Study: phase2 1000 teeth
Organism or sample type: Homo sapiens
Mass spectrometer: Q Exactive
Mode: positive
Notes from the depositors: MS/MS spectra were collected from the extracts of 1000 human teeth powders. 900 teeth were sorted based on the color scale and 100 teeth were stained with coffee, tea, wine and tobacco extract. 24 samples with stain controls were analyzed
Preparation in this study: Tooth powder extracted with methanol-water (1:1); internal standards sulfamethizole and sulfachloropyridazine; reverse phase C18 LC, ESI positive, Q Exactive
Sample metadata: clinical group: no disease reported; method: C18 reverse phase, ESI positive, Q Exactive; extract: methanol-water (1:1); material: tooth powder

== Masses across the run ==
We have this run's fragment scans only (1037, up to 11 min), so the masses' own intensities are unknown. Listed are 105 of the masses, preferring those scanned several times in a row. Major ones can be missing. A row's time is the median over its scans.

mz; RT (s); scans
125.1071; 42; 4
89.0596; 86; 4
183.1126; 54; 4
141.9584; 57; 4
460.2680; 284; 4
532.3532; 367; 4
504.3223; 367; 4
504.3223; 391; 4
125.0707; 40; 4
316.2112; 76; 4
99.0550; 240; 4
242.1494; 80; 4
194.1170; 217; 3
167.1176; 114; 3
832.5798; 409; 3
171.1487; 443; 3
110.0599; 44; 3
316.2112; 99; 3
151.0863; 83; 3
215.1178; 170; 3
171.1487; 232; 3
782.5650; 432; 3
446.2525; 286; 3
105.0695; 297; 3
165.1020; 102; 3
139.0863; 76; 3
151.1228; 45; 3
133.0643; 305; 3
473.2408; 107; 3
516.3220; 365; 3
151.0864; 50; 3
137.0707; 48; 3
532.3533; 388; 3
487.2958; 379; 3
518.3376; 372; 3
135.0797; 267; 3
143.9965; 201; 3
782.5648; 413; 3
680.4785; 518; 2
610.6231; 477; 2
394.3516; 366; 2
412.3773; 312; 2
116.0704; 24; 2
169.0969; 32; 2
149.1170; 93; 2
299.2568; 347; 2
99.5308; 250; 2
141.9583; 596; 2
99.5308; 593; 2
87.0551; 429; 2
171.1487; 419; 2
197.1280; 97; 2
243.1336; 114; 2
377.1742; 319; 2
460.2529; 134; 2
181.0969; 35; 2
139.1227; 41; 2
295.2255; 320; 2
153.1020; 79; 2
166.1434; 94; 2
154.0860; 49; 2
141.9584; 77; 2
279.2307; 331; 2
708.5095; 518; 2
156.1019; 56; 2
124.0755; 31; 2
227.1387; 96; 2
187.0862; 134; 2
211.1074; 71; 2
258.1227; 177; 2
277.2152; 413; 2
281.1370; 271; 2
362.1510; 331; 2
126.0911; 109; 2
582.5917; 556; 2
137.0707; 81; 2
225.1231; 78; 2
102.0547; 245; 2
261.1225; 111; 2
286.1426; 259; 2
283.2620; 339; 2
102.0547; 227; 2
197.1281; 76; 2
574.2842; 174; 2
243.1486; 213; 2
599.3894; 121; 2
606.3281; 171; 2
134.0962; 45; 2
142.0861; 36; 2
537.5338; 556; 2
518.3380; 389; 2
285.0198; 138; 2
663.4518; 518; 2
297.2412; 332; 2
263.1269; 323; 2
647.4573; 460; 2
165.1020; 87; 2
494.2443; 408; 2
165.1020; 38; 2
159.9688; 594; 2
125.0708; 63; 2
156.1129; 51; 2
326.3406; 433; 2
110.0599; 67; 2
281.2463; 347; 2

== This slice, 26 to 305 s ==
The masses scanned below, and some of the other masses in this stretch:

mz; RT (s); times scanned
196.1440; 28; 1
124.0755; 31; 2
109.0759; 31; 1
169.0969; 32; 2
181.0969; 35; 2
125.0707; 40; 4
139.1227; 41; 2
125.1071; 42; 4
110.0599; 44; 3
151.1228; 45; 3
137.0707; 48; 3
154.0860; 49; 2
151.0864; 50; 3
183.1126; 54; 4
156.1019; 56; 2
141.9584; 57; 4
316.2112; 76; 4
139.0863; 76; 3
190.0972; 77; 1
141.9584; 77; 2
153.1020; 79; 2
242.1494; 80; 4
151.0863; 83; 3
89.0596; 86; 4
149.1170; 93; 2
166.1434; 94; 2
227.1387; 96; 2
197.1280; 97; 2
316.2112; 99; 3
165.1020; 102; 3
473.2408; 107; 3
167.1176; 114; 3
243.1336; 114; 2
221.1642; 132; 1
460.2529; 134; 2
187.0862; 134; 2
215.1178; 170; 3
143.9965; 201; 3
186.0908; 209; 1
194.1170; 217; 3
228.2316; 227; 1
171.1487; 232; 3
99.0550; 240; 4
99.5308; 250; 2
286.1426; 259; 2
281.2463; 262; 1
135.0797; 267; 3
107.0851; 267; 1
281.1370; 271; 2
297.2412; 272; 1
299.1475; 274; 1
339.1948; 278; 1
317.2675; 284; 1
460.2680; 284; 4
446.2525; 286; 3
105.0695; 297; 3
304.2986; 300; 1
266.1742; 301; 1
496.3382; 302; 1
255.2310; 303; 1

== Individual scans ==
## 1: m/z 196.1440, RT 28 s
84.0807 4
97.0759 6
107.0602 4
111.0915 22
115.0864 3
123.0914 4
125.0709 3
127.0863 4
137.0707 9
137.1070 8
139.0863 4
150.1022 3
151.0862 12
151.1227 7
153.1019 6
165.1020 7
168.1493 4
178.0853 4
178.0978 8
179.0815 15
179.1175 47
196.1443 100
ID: The ion is C10H18N3O+. Estimated probability 0.95.
Fragment ions: m/z 196.1443 precursor | m/z 179.1175 C10H15N2O+ | m/z 168.1493 C9H18N3+ | m/z 165.1020 C9H13N2O+ | m/z 153.1019 C8H13N2O+ | m/z 151.1227 C9H15N2+ | m/z 151.0862 C8H11N2O+ | m/z 150.1022 C8H12N3+ | m/z 139.0863 C7H11N2O+ | m/z 137.1070 C8H13N2+ | m/z 137.0707 C7H9N2O+ | m/z 127.0863 C6H11N2O+ | m/z 125.0709 C6H9N2O+ | m/z 123.0914 C7H11N2+ | m/z 115.0864 C5H11N2O+ | m/z 111.0915 C6H11N2+ | m/z 107.0602 C6H7N2+ | m/z 97.0759 C5H9N2+ | m/z 84.0807 C5H10N+

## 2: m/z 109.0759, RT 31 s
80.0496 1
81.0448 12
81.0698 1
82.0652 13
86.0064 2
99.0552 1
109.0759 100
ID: The ion is C6H9N2+. Estimated probability 1.00.
Fragment ions: m/z 109.0759 precursor | m/z 82.0652 C5H8N+ | m/z 81.0448 C4H5N2+ | m/z 80.0496 C5H6N+

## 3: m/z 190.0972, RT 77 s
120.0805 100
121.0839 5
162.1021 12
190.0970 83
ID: Ion C10H12N3O+, likely [M+H]+ of C10H11N3O; structure open. Estimated probability 0.97.
Structure candidates for C10H11N3O [M+H]+, most likely first: 0.13 2-amino-4-benzyl-1,4-dihydroimidazol-5-one, NC1=NC(Cc2ccccc2)C(=O)N1 | 0.87 none of these
Fragment ions: m/z 190.0970 precursor | m/z 162.1021 C9H12N3+ | m/z 120.0805 C8H10N+

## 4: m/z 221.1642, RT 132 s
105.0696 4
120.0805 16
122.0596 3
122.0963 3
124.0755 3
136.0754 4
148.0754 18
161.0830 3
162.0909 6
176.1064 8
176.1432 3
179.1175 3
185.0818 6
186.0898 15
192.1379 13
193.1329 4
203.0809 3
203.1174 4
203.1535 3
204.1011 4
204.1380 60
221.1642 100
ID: Ion C13H21N2O+, likely [M+H]+ of C13H20N2O; structure open. Estimated probability 0.88.
Fragment ions: m/z 221.1642 precursor | m/z 204.1380 C13H18NO+ | m/z 203.1535 C13H19N2+ | m/z 193.1329 C11H17N2O+ | m/z 192.1379 C12H18NO+ | m/z 179.1175 C10H15N2O+ | m/z 176.1432 C12H18N+ | m/z 176.1064 C11H14NO+ | m/z 162.0909 C10H12NO+ | m/z 148.0754 C9H10NO+ | m/z 136.0754 C8H10NO+ | m/z 124.0755 C7H10NO+ | m/z 122.0963 C8H12N+ | m/z 122.0596 C7H8NO+ | m/z 120.0805 C8H10N+ | m/z 105.0696 C8H9+

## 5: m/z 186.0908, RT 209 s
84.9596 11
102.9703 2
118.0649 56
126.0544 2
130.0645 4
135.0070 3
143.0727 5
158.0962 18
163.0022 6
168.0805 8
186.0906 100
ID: The ion is C12H12NO+. Estimated probability 0.99.
Structure candidates for C12H11NO [M+H]+, most likely first: 0.16 N-(2-ethynylphenyl)cyclopropanecarboxamide, C#Cc1ccccc1NC(=O)C1CC1 | 0.09 N-(2-ethynylphenyl)but-2-enamide, C#Cc1ccccc1NC(=O)C=CC | 0.75 none of these
Fragment ions: m/z 186.0906 precursor | m/z 168.0805 C12H10N+ | m/z 158.0962 C11H12N+ | m/z 130.0645 C9H8N+ | m/z 118.0649 C8H8N+

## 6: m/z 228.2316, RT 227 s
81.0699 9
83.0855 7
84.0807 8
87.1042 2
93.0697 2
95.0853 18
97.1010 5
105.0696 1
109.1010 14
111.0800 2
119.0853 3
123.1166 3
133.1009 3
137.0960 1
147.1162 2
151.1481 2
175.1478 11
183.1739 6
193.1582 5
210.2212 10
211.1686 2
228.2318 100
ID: Ion C14H30NO+, likely [M+H]+ of C14H29NO; structure open. Estimated probability 0.92.
Structure candidates for C14H29NO [M+H]+, most likely first: 0.26 2-aminotetradec-3-en-1-ol, CCCCCCCCCCC=CC(N)CO | 0.74 none of these
Fragment ions: m/z 228.2318 precursor | m/z 210.2212 C14H28N+ | m/z 183.1739 C12H23O+ | m/z 151.1481 C11H19+ | m/z 123.1166 C9H15+ | m/z 111.0800 C7H11O+ | m/z 109.1010 C8H13+ | m/z 97.1010 C7H13+ | m/z 95.0853 C7H11+ | m/z 93.0697 C7H9+ | m/z 84.0807 C5H10N+ | m/z 83.0855 C6H11+ | m/z 81.0699 C6H9+

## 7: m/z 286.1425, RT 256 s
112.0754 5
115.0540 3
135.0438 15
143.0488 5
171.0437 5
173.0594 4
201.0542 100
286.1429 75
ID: Putatively Piperine (C17H19NO3, [M+H]+): O=C(C=CC=Cc1ccc2c(c1)OCO2)N1CCCCC1.
Fragment ions: m/z 286.1429 precursor | m/z 201.0542 C12H9O3+ (piece *C(=O)C=CC=Cc1ccc2c(c1)OCO2) | m/z 173.0594 C11H9O2+ (piece *C=CC=Cc1ccc2c(c1)OCO2) | m/z 171.0437 C11H7O2+ | m/z 143.0488 C10H7O+ | m/z 135.0438 C8H7O2+ | m/z 115.0540 C9H7+ | m/z 112.0754 C6H10NO+ (piece *C(=O)N1CCCCC1)

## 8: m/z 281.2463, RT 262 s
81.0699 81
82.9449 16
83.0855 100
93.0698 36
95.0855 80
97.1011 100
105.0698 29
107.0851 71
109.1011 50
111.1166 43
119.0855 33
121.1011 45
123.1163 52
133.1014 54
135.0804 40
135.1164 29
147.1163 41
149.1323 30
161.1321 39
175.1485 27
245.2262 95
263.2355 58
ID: The ion is C18H33O2+. Estimated probability 1.00.
Fragment ions: m/z 263.2355 C18H31O+ | m/z 245.2262 C18H29+ | m/z 149.1323 C11H17+ | m/z 147.1163 C11H15+ | m/z 135.1164 C10H15+ | m/z 135.0804 C9H11O+ | m/z 133.1014 C10H13+ | m/z 123.1163 C9H15+ | m/z 121.1011 C9H13+ | m/z 119.0855 C9H11+ | m/z 111.1166 C8H15+ | m/z 109.1011 C8H13+ | m/z 107.0851 C8H11+ | m/z 105.0698 C8H9+ | m/z 97.1011 C7H13+ | m/z 95.0855 C7H11+ | m/z 93.0698 C7H9+ | m/z 83.0855 C6H11+ | m/z 81.0699 C6H9+

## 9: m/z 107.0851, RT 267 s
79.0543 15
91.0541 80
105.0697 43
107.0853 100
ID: The ion is C8H11+. Estimated probability 1.00.
Structure candidates for C8H12O [M+H-H2O]+, most likely first: 0.07 2,5-dimethylcyclohexa-2,4-dien-1-ol, CC1=CC=C(C)C(O)C1 | 0.06 1,5-dimethylcyclohexa-2,4-dien-1-ol, CC1=CC=CC(C)(O)C1 | 0.05 1,4-dimethylcyclohexa-2,4-dien-1-ol, CC1=CCC(C)(O)C=C1 | 0.82 none of these
Fragment ions: m/z 107.0853 precursor | m/z 91.0541 C7H7+ | m/z 79.0543 C6H7+

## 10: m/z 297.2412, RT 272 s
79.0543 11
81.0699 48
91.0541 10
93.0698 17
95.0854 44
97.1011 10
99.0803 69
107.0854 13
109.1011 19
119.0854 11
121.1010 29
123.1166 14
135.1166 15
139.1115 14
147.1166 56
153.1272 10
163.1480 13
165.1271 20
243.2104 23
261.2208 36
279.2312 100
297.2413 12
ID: The ion is C18H33O3+. Estimated probability 1.00.
Fragment ions: m/z 297.2413 precursor | m/z 279.2312 C18H31O2+ | m/z 261.2208 C18H29O+ | m/z 243.2104 C18H27+ | m/z 165.1271 C11H17O+ | m/z 163.1480 C12H19+ | m/z 153.1272 C10H17O+ | m/z 147.1166 C11H15+ | m/z 139.1115 C9H15O+ | m/z 135.1166 C10H15+ | m/z 123.1166 C9H15+ | m/z 121.1010 C9H13+ | m/z 119.0854 C9H11+ | m/z 109.1011 C8H13+ | m/z 107.0854 C8H11+ | m/z 99.0803 C6H11O+ | m/z 97.1011 C7H13+ | m/z 95.0854 C7H11+ | m/z 93.0698 C7H9+ | m/z 91.0541 C7H7+ | m/z 81.0699 C6H9+ | m/z 79.0543 C6H7+

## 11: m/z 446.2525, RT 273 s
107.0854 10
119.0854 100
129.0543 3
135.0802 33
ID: The ion is C25H36NO6+. Estimated probability 1.00.
Fragment ions: m/z 135.0802 C9H11O+ | m/z 119.0854 C9H11+ | m/z 107.0854 C8H11+

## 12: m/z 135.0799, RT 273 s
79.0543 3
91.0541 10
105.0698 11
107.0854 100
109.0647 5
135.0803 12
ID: The ion is C9H11O+. Estimated probability 1.00. Class: Benzene and substituted derivatives.
Fragment ions: m/z 135.0803 precursor | m/z 109.0647 C7H9O+ | m/z 107.0854 C8H11+ | m/z 105.0698 C8H9+ | m/z 91.0541 C7H7+

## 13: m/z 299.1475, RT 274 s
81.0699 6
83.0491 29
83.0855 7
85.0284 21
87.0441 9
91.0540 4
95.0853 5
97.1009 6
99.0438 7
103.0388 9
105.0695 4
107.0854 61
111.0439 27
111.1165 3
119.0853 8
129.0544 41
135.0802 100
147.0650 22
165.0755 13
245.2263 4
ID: Ion C15H23O6+, likely [M+H]+ of C15H22O6; structure open. Estimated probability 0.97.
Structure candidates for C15H22O6 [M+H]+, most likely first: 0.11 Cc1ccc(C2OCC(O)C(C(O)C(O)CO)O2)cc1C | 0.08 Cc1ccc(C2OC(CO)C(O)C(C(O)CO)O2)cc1C | 0.06 Cc1ccc(C2OCC(O)C(C(O)C(O)CO)O2)c(C)c1 | 0.75 none of these
Fragment ions: m/z 165.0755 C6H13O5+ | m/z 147.0650 C6H11O4+ | m/z 135.0802 C9H11O+ | m/z 129.0544 C6H9O3+ | m/z 119.0853 C9H11+ | m/z 111.0439 C6H7O2+ | m/z 107.0854 C8H11+ | m/z 103.0388 C4H7O3+ | m/z 99.0438 C5H7O2+ | m/z 97.1009 C7H13+ | m/z 95.0853 C7H11+ | m/z 91.0540 C7H7+ | m/z 87.0441 C4H7O2+ | m/z 85.0284 C4H5O2+ | m/z 83.0855 C6H11+ | m/z 83.0491 C5H7O+ | m/z 81.0699 C6H9+

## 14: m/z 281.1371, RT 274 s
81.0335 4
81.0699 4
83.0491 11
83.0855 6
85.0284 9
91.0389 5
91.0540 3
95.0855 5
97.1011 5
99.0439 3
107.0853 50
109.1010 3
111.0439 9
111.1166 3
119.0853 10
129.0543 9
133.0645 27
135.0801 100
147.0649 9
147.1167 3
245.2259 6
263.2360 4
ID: The ion is C15H21O5+. Estimated probability 0.99.
Structure candidates for C15H22O6 [M+H-H2O]+, most likely first: 0.09 Cc1ccc(C2OC(CO)C(O)C(C(O)CO)O2)cc1C | 0.05 Cc1ccc(C2OCC(O)C(C(O)C(O)CO)O2)c(C)c1 | 0.86 none of these
Fragment ions: m/z 147.0649 C6H11O4+ | m/z 135.0801 C9H11O+ | m/z 133.0645 C9H9O+ | m/z 129.0543 C6H9O3+ | m/z 119.0853 C9H11+ | m/z 111.0439 C6H7O2+ | m/z 107.0853 C8H11+ | m/z 97.1011 C7H13+ | m/z 95.0855 C7H11+ | m/z 91.0389 C3H7O3+ | m/z 85.0284 C4H5O2+ | m/z 83.0855 C6H11+ | m/z 83.0491 C5H7O+ | m/z 81.0699 C6H9+ | m/z 81.0335 C5H5O+

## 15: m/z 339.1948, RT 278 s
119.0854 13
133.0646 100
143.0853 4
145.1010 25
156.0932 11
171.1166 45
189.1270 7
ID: The ion is C22H27O3+. Estimated probability 1.00.
Fragment ions: m/z 189.1270 C13H17O+ | m/z 171.1166 C13H15+ | m/z 156.0932 C12H12+• | m/z 145.1010 C11H13+ | m/z 133.0646 C9H9O+ | m/z 119.0854 C9H11+

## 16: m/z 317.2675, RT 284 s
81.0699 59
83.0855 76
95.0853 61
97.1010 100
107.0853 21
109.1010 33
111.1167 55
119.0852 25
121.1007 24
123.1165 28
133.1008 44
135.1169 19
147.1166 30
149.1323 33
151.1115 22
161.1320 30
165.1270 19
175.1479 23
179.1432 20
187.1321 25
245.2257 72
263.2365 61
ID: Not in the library, but it fragments like 8-hydroxy-8-(3-octyloxiran-2-yl)octanoic acid (CCCCCCCCC1OC1C(O)CCCCCCC(=O)O) offset by +2.0157 = +H2. That gives C18H36O4 ([M+H]+). The scaffold is a hypothesis.
Fragment ions: m/z 263.2365 C18H31O+ | m/z 245.2257 C18H29+ | m/z 165.1270 C11H17O+ | m/z 161.1320 C12H17+ | m/z 151.1115 C10H15O+ | m/z 149.1323 C11H17+ | m/z 147.1166 C11H15+ | m/z 135.1169 C10H15+ | m/z 133.1008 C10H13+ | m/z 123.1165 C9H15+ | m/z 121.1007 C9H13+ | m/z 119.0852 C9H11+ | m/z 111.1167 C8H15+ | m/z 109.1010 C8H13+ | m/z 107.0853 C8H11+ | m/z 97.1010 C7H13+ | m/z 95.0853 C7H11+ | m/z 83.0855 C6H11+ | m/z 81.0699 C6H9+

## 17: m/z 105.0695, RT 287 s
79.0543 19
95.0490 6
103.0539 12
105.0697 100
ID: The ion is C8H9+. Estimated probability 1.00.
Fragment ions: m/z 105.0697 precursor | m/z 79.0543 C6H7+

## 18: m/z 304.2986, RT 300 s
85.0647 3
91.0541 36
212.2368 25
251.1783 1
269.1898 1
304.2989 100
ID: [M]+ of C21H38N: Benzododecinium, CCCCCCCCCCCC[N+](C)(C)Cc1ccccc1, or an isomer much like it. Estimated probability 0.97. Class: Benzene and substituted derivatives.
Fragment ions: m/z 304.2989 precursor | m/z 212.2368 C14H30N+ | m/z 91.0541 C7H7+

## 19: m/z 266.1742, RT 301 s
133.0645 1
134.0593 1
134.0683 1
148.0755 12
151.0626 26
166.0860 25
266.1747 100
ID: Ion C15H24NO3+, likely [M+H]+ of C15H23NO3; structure open. Estimated probability 1.00. Class: Benzene and substituted derivatives.
Structure candidates for C15H23NO3 [M+H]+, most likely first: 0.46 2-butoxyethyl 4-(dimethylamino)benzoate, CCCCOCCOC(=O)c1ccc(N(C)C)cc1 | 0.23 6-hydroxyhexyl 4-(dimethylamino)benzoate, CN(C)c1ccc(C(=O)OCCCCCCO)cc1 | 0.31 none of these
Fragment ions: m/z 266.1747 precursor | m/z 166.0860 C9H12NO2+ | m/z 151.0626 C8H9NO2+• | m/z 148.0755 C9H10NO+

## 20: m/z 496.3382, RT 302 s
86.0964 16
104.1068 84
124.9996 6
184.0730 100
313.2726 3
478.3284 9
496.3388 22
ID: Lipid: LPC 16:0 (C24H50NO7P, [M+H]+). The spectrum gives chain length, not branching or attachment site.
Fragment ions: m/z 496.3388 precursor | m/z 478.3284 C24H49NO6P+ | m/z 184.0730 C5H15NO4P+ | m/z 124.9996 C2H6O4P+ | m/z 104.1068 C5H14NO+ | m/z 86.0964 C5H12N+

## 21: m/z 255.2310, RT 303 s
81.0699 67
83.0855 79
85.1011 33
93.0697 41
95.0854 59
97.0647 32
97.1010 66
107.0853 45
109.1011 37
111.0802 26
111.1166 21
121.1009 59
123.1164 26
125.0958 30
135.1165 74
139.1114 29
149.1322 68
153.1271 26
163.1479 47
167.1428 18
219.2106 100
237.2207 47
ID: The ion is C16H31O2+. Estimated probability 1.00.
Fragment ions: m/z 237.2207 C16H29O+ | m/z 219.2106 C16H27+ | m/z 167.1428 C11H19O+ | m/z 153.1271 C10H17O+ | m/z 139.1114 C9H15O+ | m/z 135.1165 C10H15+ | m/z 125.0958 C8H13O+ | m/z 123.1164 C9H15+ | m/z 121.1009 C9H13+ | m/z 111.1166 C8H15+ | m/z 111.0802 C7H11O+ | m/z 109.1011 C8H13+ | m/z 107.0853 C8H11+ | m/z 97.1010 C7H13+ | m/z 97.0647 C6H9O+ | m/z 95.0854 C7H11+ | m/z 93.0697 C7H9+ | m/z 85.1011 C6H13+ | m/z 83.0855 C6H11+ | m/z 81.0699 C6H9+

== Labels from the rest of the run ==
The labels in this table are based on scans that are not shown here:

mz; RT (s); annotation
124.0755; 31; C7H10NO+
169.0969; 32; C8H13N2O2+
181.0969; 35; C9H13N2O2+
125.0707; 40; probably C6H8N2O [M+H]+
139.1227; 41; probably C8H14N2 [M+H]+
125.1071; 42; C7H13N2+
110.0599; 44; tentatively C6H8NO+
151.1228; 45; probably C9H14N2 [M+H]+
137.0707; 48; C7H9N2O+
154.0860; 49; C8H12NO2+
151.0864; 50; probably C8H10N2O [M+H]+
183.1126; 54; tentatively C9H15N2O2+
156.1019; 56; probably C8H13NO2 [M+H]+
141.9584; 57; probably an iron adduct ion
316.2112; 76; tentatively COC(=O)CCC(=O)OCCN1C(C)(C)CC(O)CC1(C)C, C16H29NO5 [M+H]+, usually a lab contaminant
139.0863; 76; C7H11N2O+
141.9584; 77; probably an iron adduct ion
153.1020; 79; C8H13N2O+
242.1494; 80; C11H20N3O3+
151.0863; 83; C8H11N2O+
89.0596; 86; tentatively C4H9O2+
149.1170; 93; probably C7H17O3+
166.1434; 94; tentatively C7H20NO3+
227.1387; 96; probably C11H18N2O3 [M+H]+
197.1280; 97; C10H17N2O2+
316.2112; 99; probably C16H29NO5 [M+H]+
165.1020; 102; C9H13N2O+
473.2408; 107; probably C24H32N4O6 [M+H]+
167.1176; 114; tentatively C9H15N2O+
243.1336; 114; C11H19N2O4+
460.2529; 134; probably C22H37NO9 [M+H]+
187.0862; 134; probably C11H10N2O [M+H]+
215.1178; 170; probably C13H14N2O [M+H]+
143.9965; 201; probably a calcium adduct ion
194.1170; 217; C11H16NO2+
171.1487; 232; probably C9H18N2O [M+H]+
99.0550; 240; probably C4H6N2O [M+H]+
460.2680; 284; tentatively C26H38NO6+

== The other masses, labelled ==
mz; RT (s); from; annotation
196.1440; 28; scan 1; C10H18N3O+
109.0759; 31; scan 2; C6H9N2+
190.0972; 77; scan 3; probably C10H11N3O [M+H]+
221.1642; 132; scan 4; probably C13H20N2O [M+H]+
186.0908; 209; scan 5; C12H12NO+
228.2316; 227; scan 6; probably C14H29NO [M+H]+
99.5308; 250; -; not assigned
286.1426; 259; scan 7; putatively Piperine, C17H19NO3 [M+H]+
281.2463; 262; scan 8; C18H33O2+
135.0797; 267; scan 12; C9H11O+
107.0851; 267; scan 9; C8H11+
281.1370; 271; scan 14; C15H21O5+
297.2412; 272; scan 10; C18H33O3+
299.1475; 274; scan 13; probably C15H22O6 [M+H]+
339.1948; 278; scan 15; C22H27O3+
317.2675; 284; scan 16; probably C18H36O4 [M+H]+
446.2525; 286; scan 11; C25H36NO6+
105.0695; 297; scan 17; C8H9+
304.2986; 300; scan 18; Benzododecinium or an isomer, C21H38N [M]+, usually a lab contaminant
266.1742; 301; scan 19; probably C15H23NO3 [M+H]+
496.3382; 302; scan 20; LPC 16:0, C24H50NO7P [M+H]+
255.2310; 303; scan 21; C16H31O2+